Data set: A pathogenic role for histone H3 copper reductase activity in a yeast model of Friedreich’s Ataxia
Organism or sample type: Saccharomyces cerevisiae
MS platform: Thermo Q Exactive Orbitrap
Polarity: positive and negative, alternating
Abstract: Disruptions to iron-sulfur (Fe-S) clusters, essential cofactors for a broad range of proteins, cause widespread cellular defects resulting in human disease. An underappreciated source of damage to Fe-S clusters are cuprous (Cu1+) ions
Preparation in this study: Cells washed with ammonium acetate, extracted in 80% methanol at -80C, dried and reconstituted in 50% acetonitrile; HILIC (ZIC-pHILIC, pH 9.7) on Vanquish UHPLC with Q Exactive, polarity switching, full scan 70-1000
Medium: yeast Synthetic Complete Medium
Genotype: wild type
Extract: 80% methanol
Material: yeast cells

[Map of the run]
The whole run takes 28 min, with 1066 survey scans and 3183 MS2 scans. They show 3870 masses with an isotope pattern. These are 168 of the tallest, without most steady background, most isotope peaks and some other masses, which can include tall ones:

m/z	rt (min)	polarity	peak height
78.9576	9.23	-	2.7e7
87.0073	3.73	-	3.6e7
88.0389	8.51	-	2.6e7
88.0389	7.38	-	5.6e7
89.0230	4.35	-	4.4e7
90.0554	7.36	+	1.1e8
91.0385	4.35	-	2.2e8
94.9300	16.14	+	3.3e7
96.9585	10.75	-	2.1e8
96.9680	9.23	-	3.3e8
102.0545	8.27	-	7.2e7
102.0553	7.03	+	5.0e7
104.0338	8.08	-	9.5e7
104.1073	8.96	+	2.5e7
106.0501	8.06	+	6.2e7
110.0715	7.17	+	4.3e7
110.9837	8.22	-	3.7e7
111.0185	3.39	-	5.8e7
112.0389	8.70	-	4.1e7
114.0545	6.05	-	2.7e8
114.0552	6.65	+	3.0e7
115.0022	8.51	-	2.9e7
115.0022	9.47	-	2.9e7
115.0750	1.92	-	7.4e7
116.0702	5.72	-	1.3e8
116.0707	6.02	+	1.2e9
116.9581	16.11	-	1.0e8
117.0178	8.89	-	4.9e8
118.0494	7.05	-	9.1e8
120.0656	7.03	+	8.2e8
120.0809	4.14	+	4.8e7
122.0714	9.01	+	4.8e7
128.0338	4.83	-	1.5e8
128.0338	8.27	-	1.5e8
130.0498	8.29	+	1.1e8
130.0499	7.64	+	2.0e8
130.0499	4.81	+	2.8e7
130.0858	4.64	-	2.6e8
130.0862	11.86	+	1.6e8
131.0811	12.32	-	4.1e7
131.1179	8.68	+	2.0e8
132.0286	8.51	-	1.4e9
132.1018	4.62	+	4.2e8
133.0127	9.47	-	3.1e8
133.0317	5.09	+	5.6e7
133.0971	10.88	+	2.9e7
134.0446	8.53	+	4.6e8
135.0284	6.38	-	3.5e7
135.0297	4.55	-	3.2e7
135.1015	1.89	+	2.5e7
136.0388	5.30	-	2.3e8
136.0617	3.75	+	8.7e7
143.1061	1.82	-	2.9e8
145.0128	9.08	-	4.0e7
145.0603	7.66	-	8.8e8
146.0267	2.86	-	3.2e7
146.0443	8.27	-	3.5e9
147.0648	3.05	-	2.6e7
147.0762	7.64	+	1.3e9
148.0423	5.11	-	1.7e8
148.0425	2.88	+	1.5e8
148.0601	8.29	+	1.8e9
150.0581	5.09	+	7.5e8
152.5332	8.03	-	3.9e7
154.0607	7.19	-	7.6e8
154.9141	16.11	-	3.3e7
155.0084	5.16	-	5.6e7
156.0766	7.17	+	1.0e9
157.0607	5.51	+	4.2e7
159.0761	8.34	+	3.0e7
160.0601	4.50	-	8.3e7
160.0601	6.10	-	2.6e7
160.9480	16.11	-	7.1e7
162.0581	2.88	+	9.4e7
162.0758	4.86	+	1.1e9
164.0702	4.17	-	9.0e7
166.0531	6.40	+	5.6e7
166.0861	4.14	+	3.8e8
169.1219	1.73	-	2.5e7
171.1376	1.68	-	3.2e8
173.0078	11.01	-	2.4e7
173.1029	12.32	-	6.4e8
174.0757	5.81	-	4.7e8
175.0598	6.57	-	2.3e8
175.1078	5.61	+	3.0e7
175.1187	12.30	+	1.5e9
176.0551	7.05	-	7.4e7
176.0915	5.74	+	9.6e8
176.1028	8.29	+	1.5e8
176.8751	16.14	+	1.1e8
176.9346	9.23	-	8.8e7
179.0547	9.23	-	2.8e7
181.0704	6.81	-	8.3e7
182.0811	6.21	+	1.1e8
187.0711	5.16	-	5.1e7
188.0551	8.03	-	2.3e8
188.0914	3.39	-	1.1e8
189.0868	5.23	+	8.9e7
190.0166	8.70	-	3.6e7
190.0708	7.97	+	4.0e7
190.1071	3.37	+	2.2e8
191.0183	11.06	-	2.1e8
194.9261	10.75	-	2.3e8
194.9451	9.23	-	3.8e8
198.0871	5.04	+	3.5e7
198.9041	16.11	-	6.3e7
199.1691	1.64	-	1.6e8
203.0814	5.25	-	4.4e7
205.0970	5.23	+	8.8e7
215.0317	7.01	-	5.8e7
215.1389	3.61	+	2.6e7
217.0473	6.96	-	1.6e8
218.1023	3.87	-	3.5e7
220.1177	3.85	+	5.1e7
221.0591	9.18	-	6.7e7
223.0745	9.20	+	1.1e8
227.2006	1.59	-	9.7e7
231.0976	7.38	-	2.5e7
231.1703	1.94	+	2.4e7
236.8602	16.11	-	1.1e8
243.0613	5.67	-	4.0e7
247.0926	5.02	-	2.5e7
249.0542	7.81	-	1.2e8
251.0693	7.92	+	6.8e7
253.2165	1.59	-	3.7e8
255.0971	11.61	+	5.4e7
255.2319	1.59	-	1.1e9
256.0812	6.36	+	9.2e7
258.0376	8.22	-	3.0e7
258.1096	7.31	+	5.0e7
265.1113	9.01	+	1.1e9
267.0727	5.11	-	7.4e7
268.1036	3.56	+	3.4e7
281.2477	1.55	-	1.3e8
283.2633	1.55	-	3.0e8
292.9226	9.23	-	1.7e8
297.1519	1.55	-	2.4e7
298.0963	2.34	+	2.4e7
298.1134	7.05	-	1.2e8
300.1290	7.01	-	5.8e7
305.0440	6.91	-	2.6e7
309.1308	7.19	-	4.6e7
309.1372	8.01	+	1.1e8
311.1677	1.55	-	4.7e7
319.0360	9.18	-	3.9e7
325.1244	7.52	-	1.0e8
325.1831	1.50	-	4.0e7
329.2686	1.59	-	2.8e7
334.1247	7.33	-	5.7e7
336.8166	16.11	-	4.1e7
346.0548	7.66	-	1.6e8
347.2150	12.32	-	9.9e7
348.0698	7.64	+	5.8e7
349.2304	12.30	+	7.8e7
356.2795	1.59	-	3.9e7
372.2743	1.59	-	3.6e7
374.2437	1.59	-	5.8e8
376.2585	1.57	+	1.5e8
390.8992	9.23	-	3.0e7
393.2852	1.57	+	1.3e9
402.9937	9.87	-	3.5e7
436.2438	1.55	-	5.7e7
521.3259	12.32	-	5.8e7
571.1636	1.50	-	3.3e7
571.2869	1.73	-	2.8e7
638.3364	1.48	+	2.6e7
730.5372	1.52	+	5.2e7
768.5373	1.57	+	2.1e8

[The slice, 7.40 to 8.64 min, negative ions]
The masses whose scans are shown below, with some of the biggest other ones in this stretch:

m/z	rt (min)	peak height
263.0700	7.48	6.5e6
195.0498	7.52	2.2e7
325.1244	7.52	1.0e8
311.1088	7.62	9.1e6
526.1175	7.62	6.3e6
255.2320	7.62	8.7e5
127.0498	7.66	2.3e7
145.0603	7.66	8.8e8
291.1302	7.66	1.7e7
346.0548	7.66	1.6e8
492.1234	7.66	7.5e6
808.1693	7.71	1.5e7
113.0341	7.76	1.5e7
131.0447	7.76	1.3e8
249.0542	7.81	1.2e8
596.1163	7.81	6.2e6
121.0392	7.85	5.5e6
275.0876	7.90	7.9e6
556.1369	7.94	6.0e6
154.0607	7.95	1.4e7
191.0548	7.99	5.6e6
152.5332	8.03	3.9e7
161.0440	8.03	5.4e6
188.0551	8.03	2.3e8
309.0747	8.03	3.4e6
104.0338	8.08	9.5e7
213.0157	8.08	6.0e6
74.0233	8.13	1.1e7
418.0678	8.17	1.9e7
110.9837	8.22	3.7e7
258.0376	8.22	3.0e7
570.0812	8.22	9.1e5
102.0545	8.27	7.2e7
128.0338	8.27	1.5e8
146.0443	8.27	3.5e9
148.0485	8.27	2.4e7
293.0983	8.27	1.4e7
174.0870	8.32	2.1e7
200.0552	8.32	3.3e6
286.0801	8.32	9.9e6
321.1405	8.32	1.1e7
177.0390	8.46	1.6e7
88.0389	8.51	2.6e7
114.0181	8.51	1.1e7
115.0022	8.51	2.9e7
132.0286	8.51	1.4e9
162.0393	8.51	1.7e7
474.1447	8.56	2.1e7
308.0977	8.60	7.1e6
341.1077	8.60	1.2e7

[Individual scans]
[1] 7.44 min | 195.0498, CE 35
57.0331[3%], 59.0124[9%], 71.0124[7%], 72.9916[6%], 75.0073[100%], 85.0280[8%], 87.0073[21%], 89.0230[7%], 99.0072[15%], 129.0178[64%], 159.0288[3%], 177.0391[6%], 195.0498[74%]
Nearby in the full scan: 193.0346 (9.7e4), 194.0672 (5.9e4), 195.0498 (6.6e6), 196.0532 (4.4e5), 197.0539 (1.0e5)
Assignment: Best ion formula, uncertain: C6H11O7-. The call may need more than this one scan.

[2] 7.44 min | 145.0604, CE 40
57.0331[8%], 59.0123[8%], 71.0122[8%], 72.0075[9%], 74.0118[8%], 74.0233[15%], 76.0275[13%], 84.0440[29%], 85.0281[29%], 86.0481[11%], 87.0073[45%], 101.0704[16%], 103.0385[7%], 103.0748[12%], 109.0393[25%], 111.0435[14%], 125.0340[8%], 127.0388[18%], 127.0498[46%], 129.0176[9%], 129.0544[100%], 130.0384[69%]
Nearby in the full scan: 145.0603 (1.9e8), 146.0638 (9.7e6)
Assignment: Losses from the precursor: H2O to 127.0498, 2 H2O to 109.0393, CO2 to 101.0704. Formula: undetermined. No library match.

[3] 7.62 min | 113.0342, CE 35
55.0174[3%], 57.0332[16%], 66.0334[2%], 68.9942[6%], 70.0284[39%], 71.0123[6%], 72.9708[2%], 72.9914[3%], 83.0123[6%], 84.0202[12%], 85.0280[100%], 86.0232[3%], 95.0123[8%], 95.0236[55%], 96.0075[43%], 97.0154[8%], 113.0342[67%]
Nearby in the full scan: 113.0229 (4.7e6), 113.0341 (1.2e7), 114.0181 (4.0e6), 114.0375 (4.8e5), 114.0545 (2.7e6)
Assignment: Losses from the precursor: NH3 to 96.0075, H2O to 95.0236, HNCO to 70.0284. Formula: undetermined. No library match.

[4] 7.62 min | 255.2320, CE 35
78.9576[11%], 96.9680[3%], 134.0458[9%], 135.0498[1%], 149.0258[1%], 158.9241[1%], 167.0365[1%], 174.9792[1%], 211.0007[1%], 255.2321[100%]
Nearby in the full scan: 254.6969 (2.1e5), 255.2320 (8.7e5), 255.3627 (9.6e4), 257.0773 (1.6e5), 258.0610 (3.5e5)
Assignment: C16H31O2-; most likely C16H32O2 as [M-H]-. No structure assigned.

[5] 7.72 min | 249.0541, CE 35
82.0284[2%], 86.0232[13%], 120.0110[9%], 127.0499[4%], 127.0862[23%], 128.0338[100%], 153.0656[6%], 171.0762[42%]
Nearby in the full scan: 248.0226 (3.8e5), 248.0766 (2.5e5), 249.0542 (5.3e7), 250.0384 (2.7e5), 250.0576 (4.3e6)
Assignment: Neutral formula C8H14N2O5S ([M-H]-); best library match gamma-Glutamylcysteine, SMILES NC(CCC(O)=NC(CS)C(=O)O)C(=O)O.
Peak assignments:
171.0762 C7H11N2O3- (CH2O2S lost)

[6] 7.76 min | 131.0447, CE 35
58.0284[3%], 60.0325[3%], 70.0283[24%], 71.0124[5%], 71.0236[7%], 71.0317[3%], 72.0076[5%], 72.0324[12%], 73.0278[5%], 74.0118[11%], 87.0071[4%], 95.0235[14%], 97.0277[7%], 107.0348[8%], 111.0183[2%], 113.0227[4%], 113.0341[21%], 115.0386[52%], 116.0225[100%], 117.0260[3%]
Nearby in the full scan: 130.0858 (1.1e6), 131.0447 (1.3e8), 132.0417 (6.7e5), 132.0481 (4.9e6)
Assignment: Losses from the precursor: H2O to 113.0341, 2 H2O to 95.0235. Formula: undetermined. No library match.

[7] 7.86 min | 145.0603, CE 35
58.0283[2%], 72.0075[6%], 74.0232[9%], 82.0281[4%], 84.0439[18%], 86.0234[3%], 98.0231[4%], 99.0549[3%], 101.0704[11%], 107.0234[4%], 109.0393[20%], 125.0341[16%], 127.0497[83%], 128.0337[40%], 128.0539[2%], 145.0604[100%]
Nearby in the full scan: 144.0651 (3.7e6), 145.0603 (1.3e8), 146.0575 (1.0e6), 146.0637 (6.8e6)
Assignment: Losses from the precursor: NH3 to 128.0337, H2O to 127.0497, 2 H2O to 109.0393, CO2 to 101.0704. Formula: undetermined. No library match.

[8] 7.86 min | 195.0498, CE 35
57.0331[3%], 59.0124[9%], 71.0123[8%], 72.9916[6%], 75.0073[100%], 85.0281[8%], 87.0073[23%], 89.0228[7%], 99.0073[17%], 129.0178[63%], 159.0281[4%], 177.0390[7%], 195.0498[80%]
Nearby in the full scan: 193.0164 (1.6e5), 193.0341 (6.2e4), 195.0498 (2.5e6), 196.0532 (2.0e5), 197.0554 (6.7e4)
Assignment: Best ion formula, uncertain: C6H11O7-. The call may need more than this one scan.

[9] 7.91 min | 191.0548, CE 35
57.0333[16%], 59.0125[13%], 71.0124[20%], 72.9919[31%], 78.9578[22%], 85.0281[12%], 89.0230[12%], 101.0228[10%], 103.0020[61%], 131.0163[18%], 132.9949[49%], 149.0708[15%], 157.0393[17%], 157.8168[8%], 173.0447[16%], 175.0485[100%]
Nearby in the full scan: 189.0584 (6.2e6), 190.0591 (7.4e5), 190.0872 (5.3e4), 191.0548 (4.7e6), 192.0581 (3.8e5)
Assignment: Best ion formula, uncertain: C7H11O6-. The call may need more than this one scan. Some main peaks are unassigned, so the spectrum may be mixed.

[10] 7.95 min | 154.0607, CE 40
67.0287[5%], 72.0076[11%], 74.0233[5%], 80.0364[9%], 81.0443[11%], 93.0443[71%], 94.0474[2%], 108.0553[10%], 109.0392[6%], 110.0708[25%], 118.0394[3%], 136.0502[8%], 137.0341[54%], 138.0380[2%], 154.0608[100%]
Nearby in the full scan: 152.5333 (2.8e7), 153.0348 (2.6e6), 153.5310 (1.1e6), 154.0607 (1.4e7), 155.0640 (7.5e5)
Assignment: Best ion formula, uncertain: C6H8N3O2-. The call may need more than this one scan.

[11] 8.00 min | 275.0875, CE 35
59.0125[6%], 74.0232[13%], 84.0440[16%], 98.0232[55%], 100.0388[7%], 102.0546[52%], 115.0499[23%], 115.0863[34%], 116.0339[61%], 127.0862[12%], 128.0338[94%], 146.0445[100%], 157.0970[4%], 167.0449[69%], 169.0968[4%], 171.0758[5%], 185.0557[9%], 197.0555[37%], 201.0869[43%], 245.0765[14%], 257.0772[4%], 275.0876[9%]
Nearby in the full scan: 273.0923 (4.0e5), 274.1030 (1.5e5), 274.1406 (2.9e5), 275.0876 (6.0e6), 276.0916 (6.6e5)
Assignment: Losses from the precursor: CH2O to 245.0765, C2H2O3 to 201.0869, C5H7NO3 to 146.0445. Low-mass fragments fit 115.0499 C4H7N2O2-. Formula: undetermined. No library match.

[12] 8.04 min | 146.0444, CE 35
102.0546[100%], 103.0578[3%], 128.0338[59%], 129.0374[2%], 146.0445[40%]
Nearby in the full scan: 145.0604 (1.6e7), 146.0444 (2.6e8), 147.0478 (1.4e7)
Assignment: Losses from the precursor: H2O to 128.0338, CO2 to 102.0546. Formula: undetermined. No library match.

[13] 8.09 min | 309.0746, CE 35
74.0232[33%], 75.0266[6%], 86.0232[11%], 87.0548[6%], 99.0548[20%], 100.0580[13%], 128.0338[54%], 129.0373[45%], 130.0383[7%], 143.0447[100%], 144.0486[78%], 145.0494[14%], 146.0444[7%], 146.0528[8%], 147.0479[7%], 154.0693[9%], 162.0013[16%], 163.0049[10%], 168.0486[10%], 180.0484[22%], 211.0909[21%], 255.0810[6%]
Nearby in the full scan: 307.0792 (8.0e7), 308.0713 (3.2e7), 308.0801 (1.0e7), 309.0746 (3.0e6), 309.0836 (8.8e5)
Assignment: Formula: undetermined. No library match.

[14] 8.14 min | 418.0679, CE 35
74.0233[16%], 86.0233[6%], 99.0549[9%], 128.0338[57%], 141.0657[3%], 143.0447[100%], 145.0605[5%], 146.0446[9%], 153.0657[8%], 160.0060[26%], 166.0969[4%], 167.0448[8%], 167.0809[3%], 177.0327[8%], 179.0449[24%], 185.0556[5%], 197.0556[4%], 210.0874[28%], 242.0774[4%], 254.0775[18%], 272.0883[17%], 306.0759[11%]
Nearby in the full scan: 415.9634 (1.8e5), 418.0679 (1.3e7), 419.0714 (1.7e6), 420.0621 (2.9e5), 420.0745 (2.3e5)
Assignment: Formula: undetermined. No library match.

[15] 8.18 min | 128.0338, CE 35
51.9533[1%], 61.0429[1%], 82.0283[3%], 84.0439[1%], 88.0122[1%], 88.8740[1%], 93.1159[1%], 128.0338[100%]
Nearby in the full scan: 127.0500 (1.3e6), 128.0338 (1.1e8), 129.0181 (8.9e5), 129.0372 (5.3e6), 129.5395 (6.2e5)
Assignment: Losses from the precursor: CO2 to 84.0439, CH2O2 to 82.0283. Formula: undetermined. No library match.

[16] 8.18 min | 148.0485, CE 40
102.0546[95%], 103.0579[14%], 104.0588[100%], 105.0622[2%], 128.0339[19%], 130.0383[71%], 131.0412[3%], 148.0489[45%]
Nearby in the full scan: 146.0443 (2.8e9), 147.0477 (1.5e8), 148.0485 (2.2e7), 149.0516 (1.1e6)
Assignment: Losses from the precursor: H2O to 130.0383, CO2 to 104.0588. Formula: undetermined. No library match.

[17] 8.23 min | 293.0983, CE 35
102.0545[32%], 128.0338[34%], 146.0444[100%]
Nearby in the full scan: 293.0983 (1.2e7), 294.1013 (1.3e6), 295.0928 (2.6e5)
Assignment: The ion is C10H17N2O8-. This ion alone may not settle the call.

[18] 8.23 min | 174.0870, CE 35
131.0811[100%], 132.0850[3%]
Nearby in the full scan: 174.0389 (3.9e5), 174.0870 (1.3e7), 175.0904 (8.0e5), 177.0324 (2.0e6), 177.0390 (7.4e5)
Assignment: Best ion formula, uncertain: C6H12N3O3-. A better scan would help confirm this. Some main peaks are unassigned, so the spectrum may be mixed.

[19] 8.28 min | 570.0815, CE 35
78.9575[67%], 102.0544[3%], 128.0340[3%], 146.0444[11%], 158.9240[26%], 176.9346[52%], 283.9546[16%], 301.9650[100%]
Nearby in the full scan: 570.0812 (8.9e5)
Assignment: Reads as inorganic or metal-containing ion. Estimated probability 0.65.

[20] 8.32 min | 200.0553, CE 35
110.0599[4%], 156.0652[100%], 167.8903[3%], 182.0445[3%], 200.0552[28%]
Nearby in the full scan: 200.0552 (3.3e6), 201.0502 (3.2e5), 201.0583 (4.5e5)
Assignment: Best ion formula, uncertain: C8H10NO5-. Estimated probability 0.55.
Peak assignments:
200.0552 precursor
156.0652 C7H10NO3- (CO2 lost)
110.0599 C6H8NO- (C2H2O4 lost)

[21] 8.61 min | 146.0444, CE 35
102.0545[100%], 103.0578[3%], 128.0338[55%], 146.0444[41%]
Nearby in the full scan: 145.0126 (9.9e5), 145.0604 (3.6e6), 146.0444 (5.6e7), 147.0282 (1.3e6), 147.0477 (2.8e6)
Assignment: The ion is C5H8NO4-. A better scan would help confirm this.

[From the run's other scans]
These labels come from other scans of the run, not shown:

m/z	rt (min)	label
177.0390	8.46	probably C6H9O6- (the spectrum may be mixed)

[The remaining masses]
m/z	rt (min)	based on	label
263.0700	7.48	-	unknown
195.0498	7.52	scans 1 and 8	tentatively C6H11O7-
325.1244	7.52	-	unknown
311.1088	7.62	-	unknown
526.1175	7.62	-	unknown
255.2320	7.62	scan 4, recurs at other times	probably C16H32O2 [M-H]- (perhaps background, or a peak's tail)
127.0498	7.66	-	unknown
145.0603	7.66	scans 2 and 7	unknown
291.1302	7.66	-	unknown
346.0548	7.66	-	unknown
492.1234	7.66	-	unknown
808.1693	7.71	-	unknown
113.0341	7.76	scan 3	unknown
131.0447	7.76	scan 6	unknown
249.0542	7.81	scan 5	putatively gamma-Glutamylcysteine, C8H14N2O5S [M-H]-
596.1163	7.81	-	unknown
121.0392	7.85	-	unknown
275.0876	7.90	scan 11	unknown
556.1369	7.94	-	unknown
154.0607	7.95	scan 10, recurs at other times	tentatively C6H8N3O2- (perhaps background, or a peak's tail)
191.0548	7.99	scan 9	tentatively C7H11O6- (the spectrum may be mixed)
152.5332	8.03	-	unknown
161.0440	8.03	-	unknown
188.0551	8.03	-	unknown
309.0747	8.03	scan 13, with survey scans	probably an isotope peak of 306.0755
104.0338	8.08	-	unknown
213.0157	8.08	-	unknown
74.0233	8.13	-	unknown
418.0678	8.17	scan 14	unknown
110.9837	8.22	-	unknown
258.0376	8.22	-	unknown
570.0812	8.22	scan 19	probably an inorganic or metal-containing ion
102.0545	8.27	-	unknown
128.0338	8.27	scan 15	unknown
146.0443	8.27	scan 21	probably C5H8NO4-
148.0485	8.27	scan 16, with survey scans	probably an isotope peak of 146.0443
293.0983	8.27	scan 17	probably C10H17N2O8-
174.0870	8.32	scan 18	tentatively C6H12N3O3- (the spectrum may be mixed)
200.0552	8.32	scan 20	tentatively C8H10NO5-
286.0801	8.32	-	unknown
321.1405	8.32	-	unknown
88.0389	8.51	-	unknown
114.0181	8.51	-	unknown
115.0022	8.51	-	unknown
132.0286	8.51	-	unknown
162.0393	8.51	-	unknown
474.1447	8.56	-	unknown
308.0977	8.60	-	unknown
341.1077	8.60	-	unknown